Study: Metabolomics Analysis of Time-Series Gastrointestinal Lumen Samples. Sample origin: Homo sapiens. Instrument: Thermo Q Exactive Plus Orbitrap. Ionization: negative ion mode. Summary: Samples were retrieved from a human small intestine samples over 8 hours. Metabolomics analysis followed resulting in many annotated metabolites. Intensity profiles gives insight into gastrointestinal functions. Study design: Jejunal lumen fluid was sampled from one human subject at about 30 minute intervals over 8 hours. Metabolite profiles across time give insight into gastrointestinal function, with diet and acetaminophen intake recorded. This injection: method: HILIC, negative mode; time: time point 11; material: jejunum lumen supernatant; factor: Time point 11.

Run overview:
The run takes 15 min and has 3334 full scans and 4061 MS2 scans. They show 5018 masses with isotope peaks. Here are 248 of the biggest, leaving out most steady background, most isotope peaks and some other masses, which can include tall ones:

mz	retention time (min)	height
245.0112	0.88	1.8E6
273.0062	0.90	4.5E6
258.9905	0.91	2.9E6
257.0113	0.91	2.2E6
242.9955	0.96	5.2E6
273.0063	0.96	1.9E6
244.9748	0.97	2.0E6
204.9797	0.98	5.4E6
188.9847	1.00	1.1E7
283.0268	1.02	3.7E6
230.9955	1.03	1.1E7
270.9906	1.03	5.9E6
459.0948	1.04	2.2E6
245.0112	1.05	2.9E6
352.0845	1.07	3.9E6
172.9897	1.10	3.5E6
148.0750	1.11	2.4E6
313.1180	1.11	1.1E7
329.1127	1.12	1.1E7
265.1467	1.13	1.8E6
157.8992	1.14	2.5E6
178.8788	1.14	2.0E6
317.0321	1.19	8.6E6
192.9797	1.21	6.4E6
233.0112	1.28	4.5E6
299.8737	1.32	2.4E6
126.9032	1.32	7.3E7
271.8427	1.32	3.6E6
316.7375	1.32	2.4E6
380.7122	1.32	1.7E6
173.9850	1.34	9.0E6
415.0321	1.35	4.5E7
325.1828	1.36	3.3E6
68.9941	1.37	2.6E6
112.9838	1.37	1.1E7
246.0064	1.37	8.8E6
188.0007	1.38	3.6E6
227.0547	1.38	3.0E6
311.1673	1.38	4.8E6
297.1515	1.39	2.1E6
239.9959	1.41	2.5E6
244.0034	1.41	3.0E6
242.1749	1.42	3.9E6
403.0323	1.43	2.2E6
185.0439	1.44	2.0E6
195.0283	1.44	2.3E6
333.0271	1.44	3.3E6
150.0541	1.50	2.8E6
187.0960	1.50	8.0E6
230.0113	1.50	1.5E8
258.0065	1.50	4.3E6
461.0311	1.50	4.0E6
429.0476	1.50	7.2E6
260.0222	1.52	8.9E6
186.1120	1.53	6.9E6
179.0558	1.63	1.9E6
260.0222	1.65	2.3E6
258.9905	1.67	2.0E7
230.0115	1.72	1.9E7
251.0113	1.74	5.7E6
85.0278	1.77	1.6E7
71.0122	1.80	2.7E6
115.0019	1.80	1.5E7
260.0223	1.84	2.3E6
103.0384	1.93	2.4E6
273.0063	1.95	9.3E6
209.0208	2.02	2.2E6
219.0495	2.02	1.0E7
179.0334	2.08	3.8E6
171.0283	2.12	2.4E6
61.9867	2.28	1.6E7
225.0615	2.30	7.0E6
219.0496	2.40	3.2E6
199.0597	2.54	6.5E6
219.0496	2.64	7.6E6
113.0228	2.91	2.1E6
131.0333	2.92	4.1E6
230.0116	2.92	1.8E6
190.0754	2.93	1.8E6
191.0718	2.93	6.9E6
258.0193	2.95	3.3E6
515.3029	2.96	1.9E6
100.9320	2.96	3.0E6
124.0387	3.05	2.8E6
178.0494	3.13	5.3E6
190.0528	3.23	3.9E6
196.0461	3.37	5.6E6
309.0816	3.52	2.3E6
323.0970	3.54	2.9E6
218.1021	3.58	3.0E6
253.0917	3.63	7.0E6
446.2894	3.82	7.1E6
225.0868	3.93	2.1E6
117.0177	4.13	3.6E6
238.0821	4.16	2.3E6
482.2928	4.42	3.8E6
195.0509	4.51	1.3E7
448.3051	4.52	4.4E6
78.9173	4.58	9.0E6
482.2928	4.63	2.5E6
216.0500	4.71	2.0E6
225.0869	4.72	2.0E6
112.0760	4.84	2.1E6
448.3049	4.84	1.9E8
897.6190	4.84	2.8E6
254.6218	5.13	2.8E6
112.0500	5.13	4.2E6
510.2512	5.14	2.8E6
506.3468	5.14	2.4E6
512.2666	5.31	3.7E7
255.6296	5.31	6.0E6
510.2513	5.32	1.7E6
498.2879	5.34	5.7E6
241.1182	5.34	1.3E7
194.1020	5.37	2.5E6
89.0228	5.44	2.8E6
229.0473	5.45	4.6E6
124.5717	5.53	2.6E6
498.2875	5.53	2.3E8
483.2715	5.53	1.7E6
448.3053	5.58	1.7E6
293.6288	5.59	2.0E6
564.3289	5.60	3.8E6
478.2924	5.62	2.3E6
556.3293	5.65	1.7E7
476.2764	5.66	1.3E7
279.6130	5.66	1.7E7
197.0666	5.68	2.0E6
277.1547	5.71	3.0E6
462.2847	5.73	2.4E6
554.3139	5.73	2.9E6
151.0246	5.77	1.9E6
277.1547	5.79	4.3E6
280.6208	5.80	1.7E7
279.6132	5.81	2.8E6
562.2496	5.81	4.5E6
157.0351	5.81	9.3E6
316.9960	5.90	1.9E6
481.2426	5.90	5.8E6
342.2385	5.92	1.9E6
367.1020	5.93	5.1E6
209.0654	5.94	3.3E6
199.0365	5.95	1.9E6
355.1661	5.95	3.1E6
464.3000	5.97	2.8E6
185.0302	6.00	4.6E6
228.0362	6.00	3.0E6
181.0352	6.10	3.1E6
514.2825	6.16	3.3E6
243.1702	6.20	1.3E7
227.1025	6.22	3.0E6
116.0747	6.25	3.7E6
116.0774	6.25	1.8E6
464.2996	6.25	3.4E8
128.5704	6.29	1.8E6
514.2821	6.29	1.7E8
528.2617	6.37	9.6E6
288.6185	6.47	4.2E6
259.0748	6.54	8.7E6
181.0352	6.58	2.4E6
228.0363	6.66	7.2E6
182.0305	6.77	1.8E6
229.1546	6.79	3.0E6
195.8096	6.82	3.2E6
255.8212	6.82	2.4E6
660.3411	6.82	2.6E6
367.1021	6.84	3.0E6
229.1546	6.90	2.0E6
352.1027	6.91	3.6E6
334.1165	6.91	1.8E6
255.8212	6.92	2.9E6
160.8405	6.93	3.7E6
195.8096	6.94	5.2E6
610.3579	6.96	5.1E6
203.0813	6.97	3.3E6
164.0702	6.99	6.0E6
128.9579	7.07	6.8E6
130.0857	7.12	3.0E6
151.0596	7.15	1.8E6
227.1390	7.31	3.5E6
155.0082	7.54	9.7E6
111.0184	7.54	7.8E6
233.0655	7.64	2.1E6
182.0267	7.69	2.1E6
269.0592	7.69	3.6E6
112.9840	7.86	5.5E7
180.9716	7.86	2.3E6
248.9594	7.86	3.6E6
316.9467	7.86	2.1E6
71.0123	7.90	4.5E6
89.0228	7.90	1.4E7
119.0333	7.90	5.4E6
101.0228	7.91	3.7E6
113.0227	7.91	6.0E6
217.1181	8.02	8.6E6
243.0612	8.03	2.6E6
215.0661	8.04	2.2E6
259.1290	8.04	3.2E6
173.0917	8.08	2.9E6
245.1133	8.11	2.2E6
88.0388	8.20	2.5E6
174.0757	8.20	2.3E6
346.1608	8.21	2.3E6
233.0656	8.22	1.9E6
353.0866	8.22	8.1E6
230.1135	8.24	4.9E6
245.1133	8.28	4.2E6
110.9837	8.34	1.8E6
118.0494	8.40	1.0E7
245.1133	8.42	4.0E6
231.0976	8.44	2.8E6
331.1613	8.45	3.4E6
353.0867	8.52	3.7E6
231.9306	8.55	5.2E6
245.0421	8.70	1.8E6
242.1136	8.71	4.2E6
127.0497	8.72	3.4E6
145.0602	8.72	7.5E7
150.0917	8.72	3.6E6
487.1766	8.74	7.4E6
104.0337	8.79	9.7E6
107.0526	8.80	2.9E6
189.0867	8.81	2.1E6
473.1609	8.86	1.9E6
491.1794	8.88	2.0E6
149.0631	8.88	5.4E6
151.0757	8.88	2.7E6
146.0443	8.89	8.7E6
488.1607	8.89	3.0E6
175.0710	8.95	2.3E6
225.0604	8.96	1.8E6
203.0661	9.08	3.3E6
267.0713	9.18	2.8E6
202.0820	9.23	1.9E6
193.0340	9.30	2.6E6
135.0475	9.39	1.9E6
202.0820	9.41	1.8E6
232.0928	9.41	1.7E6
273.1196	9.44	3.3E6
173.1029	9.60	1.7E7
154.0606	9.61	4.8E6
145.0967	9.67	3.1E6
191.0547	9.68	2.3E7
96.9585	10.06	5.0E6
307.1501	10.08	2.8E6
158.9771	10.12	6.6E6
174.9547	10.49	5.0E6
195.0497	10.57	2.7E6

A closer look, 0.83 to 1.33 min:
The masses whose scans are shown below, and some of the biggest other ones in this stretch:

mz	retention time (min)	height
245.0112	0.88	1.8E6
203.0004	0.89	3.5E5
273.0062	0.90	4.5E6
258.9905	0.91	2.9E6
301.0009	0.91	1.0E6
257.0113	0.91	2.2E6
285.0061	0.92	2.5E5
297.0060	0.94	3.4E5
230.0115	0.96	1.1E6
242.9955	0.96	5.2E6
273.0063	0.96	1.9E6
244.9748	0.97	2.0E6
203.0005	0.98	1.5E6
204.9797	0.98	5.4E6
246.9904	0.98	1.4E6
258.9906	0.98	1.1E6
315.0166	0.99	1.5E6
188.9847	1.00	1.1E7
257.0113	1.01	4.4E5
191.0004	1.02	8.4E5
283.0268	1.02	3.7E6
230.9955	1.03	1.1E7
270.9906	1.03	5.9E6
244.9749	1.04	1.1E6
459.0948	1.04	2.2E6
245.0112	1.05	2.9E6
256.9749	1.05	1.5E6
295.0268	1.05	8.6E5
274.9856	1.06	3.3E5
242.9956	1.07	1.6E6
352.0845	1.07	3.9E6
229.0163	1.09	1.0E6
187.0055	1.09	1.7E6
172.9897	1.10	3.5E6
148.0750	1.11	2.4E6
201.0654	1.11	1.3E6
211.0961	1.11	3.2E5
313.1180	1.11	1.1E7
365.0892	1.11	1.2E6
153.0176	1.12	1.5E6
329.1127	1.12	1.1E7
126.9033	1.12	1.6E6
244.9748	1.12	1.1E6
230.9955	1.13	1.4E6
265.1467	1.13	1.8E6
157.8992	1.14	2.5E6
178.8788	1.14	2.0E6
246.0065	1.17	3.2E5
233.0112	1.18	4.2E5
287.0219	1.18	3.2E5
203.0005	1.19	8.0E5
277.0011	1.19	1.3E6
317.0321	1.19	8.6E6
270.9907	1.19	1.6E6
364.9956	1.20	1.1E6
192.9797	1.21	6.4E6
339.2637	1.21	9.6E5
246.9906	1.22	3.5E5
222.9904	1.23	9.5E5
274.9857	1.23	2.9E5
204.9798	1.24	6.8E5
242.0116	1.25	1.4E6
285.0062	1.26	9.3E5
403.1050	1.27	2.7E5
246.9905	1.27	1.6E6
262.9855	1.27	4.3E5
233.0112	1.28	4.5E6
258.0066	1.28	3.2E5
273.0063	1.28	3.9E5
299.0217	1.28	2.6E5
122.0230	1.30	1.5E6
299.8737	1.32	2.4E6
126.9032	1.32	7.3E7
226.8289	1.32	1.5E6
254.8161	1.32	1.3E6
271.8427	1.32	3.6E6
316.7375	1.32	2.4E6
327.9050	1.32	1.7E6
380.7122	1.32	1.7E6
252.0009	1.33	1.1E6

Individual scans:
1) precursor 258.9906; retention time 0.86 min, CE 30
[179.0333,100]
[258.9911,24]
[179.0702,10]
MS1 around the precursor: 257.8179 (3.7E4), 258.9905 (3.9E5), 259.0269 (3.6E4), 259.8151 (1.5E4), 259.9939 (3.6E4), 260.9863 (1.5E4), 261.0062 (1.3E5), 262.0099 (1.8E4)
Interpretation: Likely formula C9H8O7S ([M-H]-, ion C9H7O7S-). Estimated probability 0.98.
Possible structures for C9H8O7S [M-H]- (probability): caffeic acid 3-sulfate, O=C(O)C=Cc1ccc(O)c(OS(=O)(=O)O)c1 (0.17); Caffeic acid 4-O-sulfate, O=C(O)C=Cc1ccc(OS(=O)(=O)O)c(O)c1 (0.17); none of these (0.66)
Fragment ions: m/z 179.0333 C9H7O4- loss of SO3; m/z 258.9911 precursor

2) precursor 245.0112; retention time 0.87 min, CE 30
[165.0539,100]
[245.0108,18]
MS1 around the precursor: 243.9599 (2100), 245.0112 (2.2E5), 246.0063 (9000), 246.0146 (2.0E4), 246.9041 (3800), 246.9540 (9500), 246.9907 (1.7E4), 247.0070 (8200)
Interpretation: Ion formula probably C9H9O6S-. A better scan would help confirm this. Estimated probability 0.86.
Possible structures for C9H10O6S [M-H]- (probability): Paeonol sulfate, COc1ccc(C(C)=O)c(OS(=O)(=O)O)c1 (0.19); ethyl 4-hydroxybenzoate sulfate, CCOC(=O)c1ccc(OS(=O)(=O)O)cc1 (0.03); 3-ethoxycarbonyl-4-hydroxybenzenesulfonic acid, CCOC(=O)c1cc(S(=O)(=O)O)ccc1O (0.03); none of these (0.75)
Fragment ions: m/z 165.0539 C9H9O3- loss of SO3; m/z 245.0108 precursor

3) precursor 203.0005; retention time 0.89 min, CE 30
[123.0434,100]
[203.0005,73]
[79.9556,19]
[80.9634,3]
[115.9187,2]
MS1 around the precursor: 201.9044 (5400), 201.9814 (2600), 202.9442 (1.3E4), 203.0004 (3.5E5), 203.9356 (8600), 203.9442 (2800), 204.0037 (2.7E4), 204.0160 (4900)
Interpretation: Likely formula C7H8O5S ([M-H]-, ion C7H7O5S-). Estimated probability 1.00. Class: Organic sulfuric acids and derivatives.
Fragment ions: m/z 123.0434 C7H7O2- loss of SO3; m/z 203.0005 precursor

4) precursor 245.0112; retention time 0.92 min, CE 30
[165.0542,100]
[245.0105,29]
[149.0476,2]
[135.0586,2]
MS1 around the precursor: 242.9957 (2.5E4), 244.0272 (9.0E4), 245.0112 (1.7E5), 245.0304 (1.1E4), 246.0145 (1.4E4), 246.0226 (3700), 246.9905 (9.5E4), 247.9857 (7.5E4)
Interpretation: Likely formula C9H10O6S ([M-H]-, ion C9H9O6S-). Estimated probability 0.75.
Possible structures for C9H10O6S [M-H]- (probability): Paeonol sulfate, COc1ccc(C(C)=O)c(OS(=O)(=O)O)c1 (0.23); ethyl 4-hydroxybenzoate sulfate, CCOC(=O)c1ccc(OS(=O)(=O)O)cc1 (0.04); 3-ethoxycarbonyl-4-hydroxybenzenesulfonic acid, CCOC(=O)c1cc(S(=O)(=O)O)ccc1O (0.04); none of these (0.69)
Fragment ions: m/z 165.0542 C9H9O3- loss of SO3; m/z 245.0105 precursor

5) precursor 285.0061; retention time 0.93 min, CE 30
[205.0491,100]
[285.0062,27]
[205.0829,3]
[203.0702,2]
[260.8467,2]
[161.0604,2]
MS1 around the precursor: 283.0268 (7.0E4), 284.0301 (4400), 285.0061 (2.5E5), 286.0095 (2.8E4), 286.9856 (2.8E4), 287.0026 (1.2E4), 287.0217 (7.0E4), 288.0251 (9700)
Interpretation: Likely formula C11H10O7S ([M-H]-, ion C11H9O7S-). Estimated probability 0.75.
Fragment ions: m/z 205.0491 C11H9O4- loss of SO3; m/z 285.0062 precursor

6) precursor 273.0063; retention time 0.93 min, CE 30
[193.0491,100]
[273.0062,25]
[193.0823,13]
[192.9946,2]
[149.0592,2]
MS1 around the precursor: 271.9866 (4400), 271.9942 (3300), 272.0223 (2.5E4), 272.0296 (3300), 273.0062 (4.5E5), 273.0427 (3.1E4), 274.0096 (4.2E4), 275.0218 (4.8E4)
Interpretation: Likely formula C10H10O7S ([M-H]-, ion C10H9O7S-). Estimated probability 0.74.
Fragment ions: m/z 193.0491 C10H9O4- loss of SO3; m/z 273.0062 precursor

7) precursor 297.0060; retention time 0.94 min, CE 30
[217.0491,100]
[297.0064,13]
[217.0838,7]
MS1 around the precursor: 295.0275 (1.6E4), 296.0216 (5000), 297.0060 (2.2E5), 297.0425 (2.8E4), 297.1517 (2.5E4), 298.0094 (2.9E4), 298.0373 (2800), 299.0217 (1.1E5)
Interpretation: Likely formula C12H10O7S ([M-H]-, ion C12H9O7S-). Estimated probability 0.99.
Fragment ions: m/z 217.0491 C12H9O4- loss of SO3; m/z 297.0064 precursor

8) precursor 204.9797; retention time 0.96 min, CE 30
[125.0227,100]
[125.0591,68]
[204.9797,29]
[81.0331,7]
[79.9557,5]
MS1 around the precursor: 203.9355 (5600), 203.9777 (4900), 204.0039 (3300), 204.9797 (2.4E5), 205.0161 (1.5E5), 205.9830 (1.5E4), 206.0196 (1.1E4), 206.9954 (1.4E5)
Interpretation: Likely formula C6H6O6S ([M-H]-, ion C6H5O6S-). Estimated probability 0.93. Class: Organic sulfuric acids and derivatives.
Fragment ions: m/z 81.0331 C5H5O-; m/z 125.0227 C6H5O3- loss of SO3; m/z 204.9797 precursor

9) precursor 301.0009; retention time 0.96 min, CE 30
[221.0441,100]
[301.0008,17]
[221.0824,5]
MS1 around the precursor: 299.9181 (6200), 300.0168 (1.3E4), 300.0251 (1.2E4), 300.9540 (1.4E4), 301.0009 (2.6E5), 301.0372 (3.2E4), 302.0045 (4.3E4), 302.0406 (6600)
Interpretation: Ion formula probably C11H9O8S-. A better scan would help confirm this. Estimated probability 0.89.
Fragment ions: m/z 221.0441 C11H9O5- loss of SO3; m/z 301.0008 precursor

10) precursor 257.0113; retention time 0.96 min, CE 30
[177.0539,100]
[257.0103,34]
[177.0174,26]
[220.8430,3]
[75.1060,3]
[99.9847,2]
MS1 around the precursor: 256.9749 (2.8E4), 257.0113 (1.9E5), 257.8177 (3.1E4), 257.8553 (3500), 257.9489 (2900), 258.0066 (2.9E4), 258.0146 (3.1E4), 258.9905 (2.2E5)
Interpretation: Ion formula probably C10H9O6S-. Estimated probability 0.78.
Fragment ions: m/z 177.0174 C9H5O4- loss of CH4O2S; m/z 177.0539 C10H9O3- loss of SO3; m/z 257.0103 precursor

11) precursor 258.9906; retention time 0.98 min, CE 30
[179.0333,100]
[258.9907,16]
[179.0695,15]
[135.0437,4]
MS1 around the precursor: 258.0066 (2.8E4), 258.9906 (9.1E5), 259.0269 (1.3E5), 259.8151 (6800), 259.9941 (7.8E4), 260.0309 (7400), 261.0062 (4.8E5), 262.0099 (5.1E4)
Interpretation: Likely formula C9H8O7S ([M-H]-, ion C9H7O7S-). Estimated probability 0.98.
Possible structures for C9H8O7S [M-H]- (probability): caffeic acid 3-sulfate, O=C(O)C=Cc1ccc(O)c(OS(=O)(=O)O)c1 (0.17); Caffeic acid 4-O-sulfate, O=C(O)C=Cc1ccc(OS(=O)(=O)O)c(O)c1 (0.17); none of these (0.66)
Fragment ions: m/z 135.0437 C8H7O2-; m/z 179.0333 C9H7O4- loss of SO3; m/z 258.9907 precursor

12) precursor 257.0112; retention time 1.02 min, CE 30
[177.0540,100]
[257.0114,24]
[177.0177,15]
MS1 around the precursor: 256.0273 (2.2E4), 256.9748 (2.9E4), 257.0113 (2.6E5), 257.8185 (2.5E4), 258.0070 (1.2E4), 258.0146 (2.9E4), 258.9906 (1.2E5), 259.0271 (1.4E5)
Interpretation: Likely formula C10H10O6S ([M-H]-, ion C10H9O6S-). Estimated probability 0.99.
Fragment ions: m/z 177.0177 C9H5O4- loss of CH4O2S; m/z 177.0540 C10H9O3- loss of SO3; m/z 257.0114 precursor

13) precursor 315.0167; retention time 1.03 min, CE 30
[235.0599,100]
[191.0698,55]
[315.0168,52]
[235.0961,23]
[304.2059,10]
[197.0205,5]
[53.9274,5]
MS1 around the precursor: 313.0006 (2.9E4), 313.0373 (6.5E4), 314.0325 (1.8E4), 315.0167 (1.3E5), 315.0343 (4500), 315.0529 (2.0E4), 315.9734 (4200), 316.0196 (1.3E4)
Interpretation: Ion formula C12H11O8S-; adduct and structure open. Estimated probability 0.99.
Fragment ions: m/z 191.0698 C11H11O3-; m/z 235.0599 C12H11O5- loss of SO3; m/z 315.0168 precursor

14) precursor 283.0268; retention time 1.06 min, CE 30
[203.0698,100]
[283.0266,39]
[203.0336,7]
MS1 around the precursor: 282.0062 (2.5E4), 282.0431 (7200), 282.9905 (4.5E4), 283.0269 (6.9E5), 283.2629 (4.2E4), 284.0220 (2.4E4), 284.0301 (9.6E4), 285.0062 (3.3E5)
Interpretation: Likely formula C12H12O6S ([M-H]-, ion C12H11O6S-). Estimated probability 1.00.
Fragment ions: m/z 203.0336 C11H7O4- loss of CH4O2S; m/z 203.0698 C12H11O3- loss of SO3; m/z 283.0266 precursor

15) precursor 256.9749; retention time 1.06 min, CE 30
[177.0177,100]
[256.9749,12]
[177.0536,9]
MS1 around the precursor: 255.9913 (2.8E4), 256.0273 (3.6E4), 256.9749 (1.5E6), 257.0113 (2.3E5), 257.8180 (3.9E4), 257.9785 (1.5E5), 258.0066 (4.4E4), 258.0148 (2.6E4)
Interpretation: Ion formula C9H5O7S-; adduct and structure open. Estimated probability 0.97.
Possible structures for C9H6O7S [M-H]- (probability): (7-hydroxy-2-oxochromen-6-yl) hydrogen sulfate, O=c1ccc2cc(OS(=O)(=O)O)c(O)cc2o1 (0.13); none of these (0.87)
Fragment ions: m/z 177.0177 C9H5O4- loss of SO3; m/z 256.9749 precursor

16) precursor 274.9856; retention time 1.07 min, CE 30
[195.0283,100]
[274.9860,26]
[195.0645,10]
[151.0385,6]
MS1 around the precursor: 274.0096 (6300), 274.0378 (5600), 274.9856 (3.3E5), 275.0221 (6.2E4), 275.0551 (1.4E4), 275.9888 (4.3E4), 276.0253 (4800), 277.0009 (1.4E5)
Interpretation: Likely formula C9H8O8S ([M-H]-, ion C9H7O8S-). Estimated probability 1.00.
Possible structures for C9H8O8S [M-H]- (probability): 3-[4-hydroxy-3-(sulfooxy)phenyl]-2-oxopropanoic acid, O=C(O)C(=O)Cc1ccc(O)c(OS(=O)(=O)O)c1 (0.13); 3-(4,5-dihydroxy-2-sulfooxyphenyl)prop-2-enoic acid, O=C(O)C=Cc1cc(O)c(O)cc1OS(=O)(=O)O (0.03); none of these (0.84)
Fragment ions: m/z 151.0385 C8H7O3-; m/z 195.0283 C9H7O5- loss of SO3; m/z 274.9860 precursor

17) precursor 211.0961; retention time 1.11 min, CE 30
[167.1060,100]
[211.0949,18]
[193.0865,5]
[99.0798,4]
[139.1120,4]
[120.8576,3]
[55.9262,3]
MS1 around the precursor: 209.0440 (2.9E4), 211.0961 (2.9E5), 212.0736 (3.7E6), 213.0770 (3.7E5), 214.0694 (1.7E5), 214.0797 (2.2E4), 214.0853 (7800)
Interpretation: Ion formula probably C11H15O4-. Estimated probability 0.63.
Possible structures for C11H16O4 [M-H]- (probability): Methylenolactocin, C=C1C(=O)OC(CCCCC)C1C(=O)O (0.16); 4-pentyl-3,3a,4,6a-tetrahydrofuro[2,3-c]furan-2,6-dione, CCCCCC1OC(=O)C2OC(=O)CC12 (0.07); none of these (0.77)
Fragment ions: m/z 99.0798 C6H11O-; m/z 139.1120 C9H15O- loss of C2O3; m/z 167.1060 C10H15O2- loss of CO2; m/z 193.0865 C11H13O3- loss of H2O; m/z 211.0949 precursor

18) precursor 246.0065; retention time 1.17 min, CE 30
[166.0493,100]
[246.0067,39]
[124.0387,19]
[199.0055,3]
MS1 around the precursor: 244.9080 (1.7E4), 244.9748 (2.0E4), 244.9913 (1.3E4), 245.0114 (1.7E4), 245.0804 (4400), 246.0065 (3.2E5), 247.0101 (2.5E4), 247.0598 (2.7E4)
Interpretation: Likely formula C8H9NO6S ([M-H]-, ion C8H8NO6S-). Estimated probability 1.00. Class: Organic sulfuric acids and derivatives.
Fragment ions: m/z 124.0387 C6H6NO2-; m/z 166.0493 C8H8NO3- loss of SO3; m/z 246.0067 precursor

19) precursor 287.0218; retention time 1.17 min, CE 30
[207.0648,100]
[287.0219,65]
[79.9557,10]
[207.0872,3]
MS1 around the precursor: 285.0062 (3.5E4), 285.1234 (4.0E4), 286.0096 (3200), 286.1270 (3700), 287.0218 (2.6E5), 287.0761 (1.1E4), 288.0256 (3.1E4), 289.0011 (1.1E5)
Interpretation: Likely formula C11H12O7S ([M-H]-, ion C11H11O7S-). Estimated probability 0.98.
Possible structures for C11H12O7S [M-H]- (probability): O=C1CCC(Cc2ccc(OS(=O)(=O)O)c(O)c2)O1 (0.22); O=C1CCC(Cc2ccc(O)c(OS(=O)(=O)O)c2)O1 (0.12); none of these (0.66)
Fragment ions: m/z 207.0648 C11H11O4- loss of SO3; m/z 287.0219 precursor

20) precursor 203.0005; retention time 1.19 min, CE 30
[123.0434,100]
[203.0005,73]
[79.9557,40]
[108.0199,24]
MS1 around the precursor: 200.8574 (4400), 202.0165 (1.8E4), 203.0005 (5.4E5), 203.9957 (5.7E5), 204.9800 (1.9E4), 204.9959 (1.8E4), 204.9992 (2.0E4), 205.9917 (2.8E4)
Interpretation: Likely formula C7H8O5S ([M-H]-, ion C7H7O5S-). Estimated probability 0.99. Class: Organic sulfuric acids and derivatives.
Possible structures for C7H8O5S [M-H]- (probability): 2-Methoxyphenol sulfate, COc1ccccc1OS(=O)(=O)O (0.26); 3-Methoxyphenol sulfate, COc1cccc(OS(=O)(=O)O)c1 (0.07); none of these (0.67)
Fragment ions: m/z 108.0199 C6H4O2-•; m/z 123.0434 C7H7O2- loss of SO3; m/z 203.0005 precursor

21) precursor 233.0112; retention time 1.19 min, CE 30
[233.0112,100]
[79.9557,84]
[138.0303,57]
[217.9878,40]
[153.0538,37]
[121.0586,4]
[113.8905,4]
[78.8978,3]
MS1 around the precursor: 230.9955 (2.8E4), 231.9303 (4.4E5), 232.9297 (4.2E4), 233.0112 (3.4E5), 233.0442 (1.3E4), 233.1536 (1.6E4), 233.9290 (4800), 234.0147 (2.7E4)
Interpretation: Likely formula C8H10O6S ([M-H]-, ion C8H9O6S-). Estimated probability 0.97. Class: Organic sulfuric acids and derivatives.
Possible structures for C8H10O6S [M-H]- (probability): (2,6-dimethoxyphenyl)oxidanesulfonic acid, COc1cccc(OC)c1OS(=O)(=O)O (0.19); (2,3-dimethoxyphenyl) hydrogen sulfate, COc1cccc(OS(=O)(=O)O)c1OC (0.10); none of these (0.71)
Fragment ions: m/z 138.0303 C7H6O3-•; m/z 153.0538 C8H9O3- loss of SO3; m/z 217.9878 C7H6O6S-•; m/z 233.0112 precursor

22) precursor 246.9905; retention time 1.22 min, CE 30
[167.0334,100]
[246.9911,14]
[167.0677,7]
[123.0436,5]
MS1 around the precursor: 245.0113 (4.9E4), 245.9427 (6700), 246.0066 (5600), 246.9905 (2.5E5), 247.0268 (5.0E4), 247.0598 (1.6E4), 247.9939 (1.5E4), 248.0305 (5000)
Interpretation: Likely formula C8H8O7S ([M-H]-, ion C8H7O7S-). Estimated probability 0.99.
Possible structures for C8H8O7S [M-H]- (probability): 2-[4-hydroxy-3-(sulfooxy)phenyl]acetic acid, O=C(O)Cc1ccc(O)c(OS(=O)(=O)O)c1 (0.12); vanillic acid sulfateacid lactone, COc1cc(C(=O)O)ccc1OS(=O)(=O)O (0.07); 4-methoxy-3-(sulfooxy)benzoic acid, COc1ccc(C(=O)O)cc1OS(=O)(=O)O (0.05); none of these (0.76)
Fragment ions: m/z 123.0436 C7H7O2-; m/z 167.0334 C8H7O4- loss of SO3; m/z 246.9911 precursor

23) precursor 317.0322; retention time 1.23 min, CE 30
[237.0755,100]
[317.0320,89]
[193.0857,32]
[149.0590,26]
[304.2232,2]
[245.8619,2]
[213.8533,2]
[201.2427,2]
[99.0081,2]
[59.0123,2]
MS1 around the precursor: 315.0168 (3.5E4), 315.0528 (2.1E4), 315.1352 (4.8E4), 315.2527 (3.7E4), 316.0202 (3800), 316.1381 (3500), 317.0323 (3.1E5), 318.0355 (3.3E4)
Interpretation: Likely formula C12H14O8S ([M-H]-, ion C12H13O8S-). Estimated probability 0.99.
Fragment ions: m/z 149.0590 C9H9O2-; m/z 193.0857 C11H13O3-; m/z 237.0755 C12H13O5- loss of SO3; m/z 317.0320 precursor

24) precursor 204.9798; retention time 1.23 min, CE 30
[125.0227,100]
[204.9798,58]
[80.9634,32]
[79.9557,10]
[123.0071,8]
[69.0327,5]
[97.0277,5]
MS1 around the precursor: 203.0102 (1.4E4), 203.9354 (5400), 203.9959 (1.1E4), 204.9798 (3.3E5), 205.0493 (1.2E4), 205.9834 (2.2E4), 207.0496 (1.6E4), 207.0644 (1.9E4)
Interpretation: Ion formula probably C6H5O6S-. Estimated probability 0.80.
Fragment ions: m/z 69.0327 C4H5O-; m/z 80.9634 HO3S-; m/z 97.0277 C5H5O2-; m/z 125.0227 C6H5O3- loss of SO3; m/z 204.9798 precursor

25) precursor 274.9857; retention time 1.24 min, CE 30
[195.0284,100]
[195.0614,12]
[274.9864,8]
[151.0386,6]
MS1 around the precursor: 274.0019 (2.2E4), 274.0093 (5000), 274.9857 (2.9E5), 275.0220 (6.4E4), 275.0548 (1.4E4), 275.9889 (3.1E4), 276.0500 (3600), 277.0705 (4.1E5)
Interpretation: Likely formula C9H8O8S ([M-H]-, ion C9H7O8S-). Estimated probability 1.00.
Possible structures for C9H8O8S [M-H]- (probability): 3-[4-hydroxy-3-(sulfooxy)phenyl]-2-oxopropanoic acid, O=C(O)C(=O)Cc1ccc(O)c(OS(=O)(=O)O)c1 (0.13); 3-(4,5-dihydroxy-2-sulfooxyphenyl)prop-2-enoic acid, O=C(O)C=Cc1cc(O)c(O)cc1OS(=O)(=O)O (0.03); none of these (0.84)
Fragment ions: m/z 151.0386 C8H7O3-; m/z 195.0284 C9H7O5- loss of SO3; m/z 274.9864 precursor

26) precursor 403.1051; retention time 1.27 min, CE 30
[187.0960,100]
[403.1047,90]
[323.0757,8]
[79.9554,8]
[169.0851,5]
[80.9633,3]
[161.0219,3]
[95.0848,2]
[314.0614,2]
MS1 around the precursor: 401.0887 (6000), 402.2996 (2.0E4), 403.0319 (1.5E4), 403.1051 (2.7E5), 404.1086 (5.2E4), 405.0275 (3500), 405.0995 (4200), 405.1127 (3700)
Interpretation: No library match. Tentative formulas, best first: C17H23O9S- 0.61. If right, neutral C17H24O9S, [M-H]-. Assuming C17H23O9S-: assigned product ions: 187.0960 C9H15O4-, 169.0851 C9H13O3-.

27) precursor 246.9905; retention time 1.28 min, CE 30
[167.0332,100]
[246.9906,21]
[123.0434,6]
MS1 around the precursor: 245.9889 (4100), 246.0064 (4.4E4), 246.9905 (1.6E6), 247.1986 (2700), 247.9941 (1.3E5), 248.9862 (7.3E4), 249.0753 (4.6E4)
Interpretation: Likely formula C8H8O7S ([M-H]-, ion C8H7O7S-). Estimated probability 0.99.
Possible structures for C8H8O7S [M-H]- (probability): 2-[4-hydroxy-3-(sulfooxy)phenyl]acetic acid, O=C(O)Cc1ccc(O)c(OS(=O)(=O)O)c1 (0.12); vanillic acid sulfateacid lactone, COc1cc(C(=O)O)ccc1OS(=O)(=O)O (0.07); 4-methoxy-3-(sulfooxy)benzoic acid, COc1ccc(C(=O)O)cc1OS(=O)(=O)O (0.05); none of these (0.76)
Fragment ions: m/z 123.0434 C7H7O2-; m/z 167.0332 C8H7O4- loss of SO3; m/z 246.9906 precursor

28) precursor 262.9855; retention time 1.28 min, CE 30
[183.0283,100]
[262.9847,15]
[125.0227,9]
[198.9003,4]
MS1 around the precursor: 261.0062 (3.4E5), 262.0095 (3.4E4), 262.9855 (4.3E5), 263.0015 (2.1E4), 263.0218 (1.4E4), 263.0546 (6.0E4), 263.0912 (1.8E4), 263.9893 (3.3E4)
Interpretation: Likely formula C8H8O8S ([M-H]-, ion C8H7O8S-). Estimated probability 0.70.
Possible structures for C8H8O8S [M-H]- (probability): Methylgallic O-sulfate, COc1c(O)cc(C(=O)O)cc1OS(=O)(=O)O (0.13); none of these (0.87)
Fragment ions: m/z 125.0227 C6H5O3-; m/z 183.0283 C8H7O5- loss of SO3; m/z 262.9847 precursor

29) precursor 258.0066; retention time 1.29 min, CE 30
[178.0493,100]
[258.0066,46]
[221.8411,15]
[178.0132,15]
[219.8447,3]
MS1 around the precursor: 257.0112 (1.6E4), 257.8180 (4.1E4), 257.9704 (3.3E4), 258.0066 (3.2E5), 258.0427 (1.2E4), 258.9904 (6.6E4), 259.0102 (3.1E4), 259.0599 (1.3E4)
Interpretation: Likely formula C9H9NO6S ([M-H]-, ion C9H8NO6S-). Estimated probability 0.96.
Fragment ions: m/z 178.0493 C9H8NO3- loss of SO3; m/z 258.0066 precursor

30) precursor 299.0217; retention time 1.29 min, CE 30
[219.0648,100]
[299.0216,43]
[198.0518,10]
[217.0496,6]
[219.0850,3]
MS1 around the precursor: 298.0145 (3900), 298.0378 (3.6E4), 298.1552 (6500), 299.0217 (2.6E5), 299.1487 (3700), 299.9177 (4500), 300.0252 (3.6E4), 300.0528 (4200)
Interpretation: Likely formula C12H12O7S ([M-H]-, ion C12H11O7S-). Estimated probability 0.70.
Fragment ions: m/z 198.0518 C9H10O5-•; m/z 217.0496 C12H9O4- loss of H2O3S; m/z 219.0648 C12H11O4- loss of SO3; m/z 299.0216 precursor

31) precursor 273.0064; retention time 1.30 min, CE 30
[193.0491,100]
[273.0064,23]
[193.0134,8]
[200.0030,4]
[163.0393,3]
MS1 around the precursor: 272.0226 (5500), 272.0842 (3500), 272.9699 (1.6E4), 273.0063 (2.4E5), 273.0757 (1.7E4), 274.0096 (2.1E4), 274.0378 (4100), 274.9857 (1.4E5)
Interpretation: Likely formula C10H10O7S ([M-H]-, ion C10H9O7S-). Estimated probability 0.76.
Possible structures for C10H10O7S [M-H]- (probability): ferulic acid 4-sulfate, COc1cc(C=CC(=O)O)ccc1OS(=O)(=O)O (0.07); methyl 3-(4-hydroxy-3-sulfooxyphenyl)prop-2-enoate, COC(=O)C=Cc1ccc(O)c(OS(=O)(=O)O)c1 (0.04); none of these (0.89)
Fragment ions: m/z 193.0134 C9H5O5- loss of CH4O2S; m/z 193.0491 C10H9O4- loss of SO3; m/z 273.0064 precursor

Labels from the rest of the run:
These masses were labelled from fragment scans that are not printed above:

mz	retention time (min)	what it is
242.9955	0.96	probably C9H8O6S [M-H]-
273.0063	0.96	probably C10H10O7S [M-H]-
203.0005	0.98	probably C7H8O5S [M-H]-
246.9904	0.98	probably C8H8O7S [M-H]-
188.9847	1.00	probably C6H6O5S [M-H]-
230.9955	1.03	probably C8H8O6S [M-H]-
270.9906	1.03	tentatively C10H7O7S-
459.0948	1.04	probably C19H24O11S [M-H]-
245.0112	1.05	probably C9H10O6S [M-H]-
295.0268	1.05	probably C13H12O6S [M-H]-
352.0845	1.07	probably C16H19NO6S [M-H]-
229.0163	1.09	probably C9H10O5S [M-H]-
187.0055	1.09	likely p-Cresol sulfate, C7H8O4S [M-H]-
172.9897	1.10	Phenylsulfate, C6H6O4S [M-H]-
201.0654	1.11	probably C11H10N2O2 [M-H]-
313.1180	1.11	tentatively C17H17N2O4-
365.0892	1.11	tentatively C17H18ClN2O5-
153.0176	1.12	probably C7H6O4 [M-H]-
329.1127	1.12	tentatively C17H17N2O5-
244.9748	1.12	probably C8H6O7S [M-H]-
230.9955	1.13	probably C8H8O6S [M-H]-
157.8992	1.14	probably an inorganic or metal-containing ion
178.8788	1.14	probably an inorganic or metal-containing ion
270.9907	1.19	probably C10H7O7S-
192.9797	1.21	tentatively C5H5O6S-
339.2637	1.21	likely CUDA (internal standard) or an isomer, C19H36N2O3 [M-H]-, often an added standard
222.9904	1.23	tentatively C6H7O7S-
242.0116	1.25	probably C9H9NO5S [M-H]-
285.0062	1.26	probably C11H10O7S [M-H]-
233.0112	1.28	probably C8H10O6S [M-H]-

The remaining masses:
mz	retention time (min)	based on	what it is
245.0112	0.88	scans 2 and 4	probably C9H10O6S [M-H]-
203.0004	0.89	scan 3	probably C7H8O5S [M-H]-
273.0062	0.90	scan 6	probably C10H10O7S [M-H]-
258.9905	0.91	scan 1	probably C9H8O7S [M-H]-
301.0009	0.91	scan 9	tentatively C11H9O8S-
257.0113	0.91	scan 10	tentatively C10H9O6S-
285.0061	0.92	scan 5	probably C11H10O7S [M-H]-
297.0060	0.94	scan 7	probably C12H10O7S [M-H]-
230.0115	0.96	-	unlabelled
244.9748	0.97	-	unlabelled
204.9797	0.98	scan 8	probably C6H6O6S [M-H]-
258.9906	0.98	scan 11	probably C9H8O7S [M-H]-
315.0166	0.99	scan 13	C12H11O8S-
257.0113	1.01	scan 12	probably C10H10O6S [M-H]-
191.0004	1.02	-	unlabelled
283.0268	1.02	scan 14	probably C12H12O6S [M-H]-
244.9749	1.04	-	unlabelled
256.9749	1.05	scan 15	C9H5O7S-
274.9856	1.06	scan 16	probably C9H8O8S [M-H]-
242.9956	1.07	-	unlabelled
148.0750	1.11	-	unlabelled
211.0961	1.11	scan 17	tentatively C11H15O4-
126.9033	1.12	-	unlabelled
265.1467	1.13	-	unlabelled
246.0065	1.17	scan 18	probably C8H9NO6S [M-H]-
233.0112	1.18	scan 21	probably C8H10O6S [M-H]-
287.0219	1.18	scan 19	probably C11H12O7S [M-H]-
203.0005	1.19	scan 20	probably C7H8O5S [M-H]-
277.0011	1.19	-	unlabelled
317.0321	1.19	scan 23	probably C12H14O8S [M-H]-
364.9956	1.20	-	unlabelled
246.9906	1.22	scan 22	probably C8H8O7S [M-H]-
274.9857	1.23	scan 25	probably C9H8O8S [M-H]-
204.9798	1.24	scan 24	tentatively C6H5O6S-
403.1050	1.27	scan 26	unlabelled
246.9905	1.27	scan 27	probably C8H8O7S [M-H]-
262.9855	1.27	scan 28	probably C8H8O8S [M-H]-
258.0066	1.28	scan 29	probably C9H9NO6S [M-H]-
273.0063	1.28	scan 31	probably C10H10O7S [M-H]-
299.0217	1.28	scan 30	probably C12H12O7S [M-H]-
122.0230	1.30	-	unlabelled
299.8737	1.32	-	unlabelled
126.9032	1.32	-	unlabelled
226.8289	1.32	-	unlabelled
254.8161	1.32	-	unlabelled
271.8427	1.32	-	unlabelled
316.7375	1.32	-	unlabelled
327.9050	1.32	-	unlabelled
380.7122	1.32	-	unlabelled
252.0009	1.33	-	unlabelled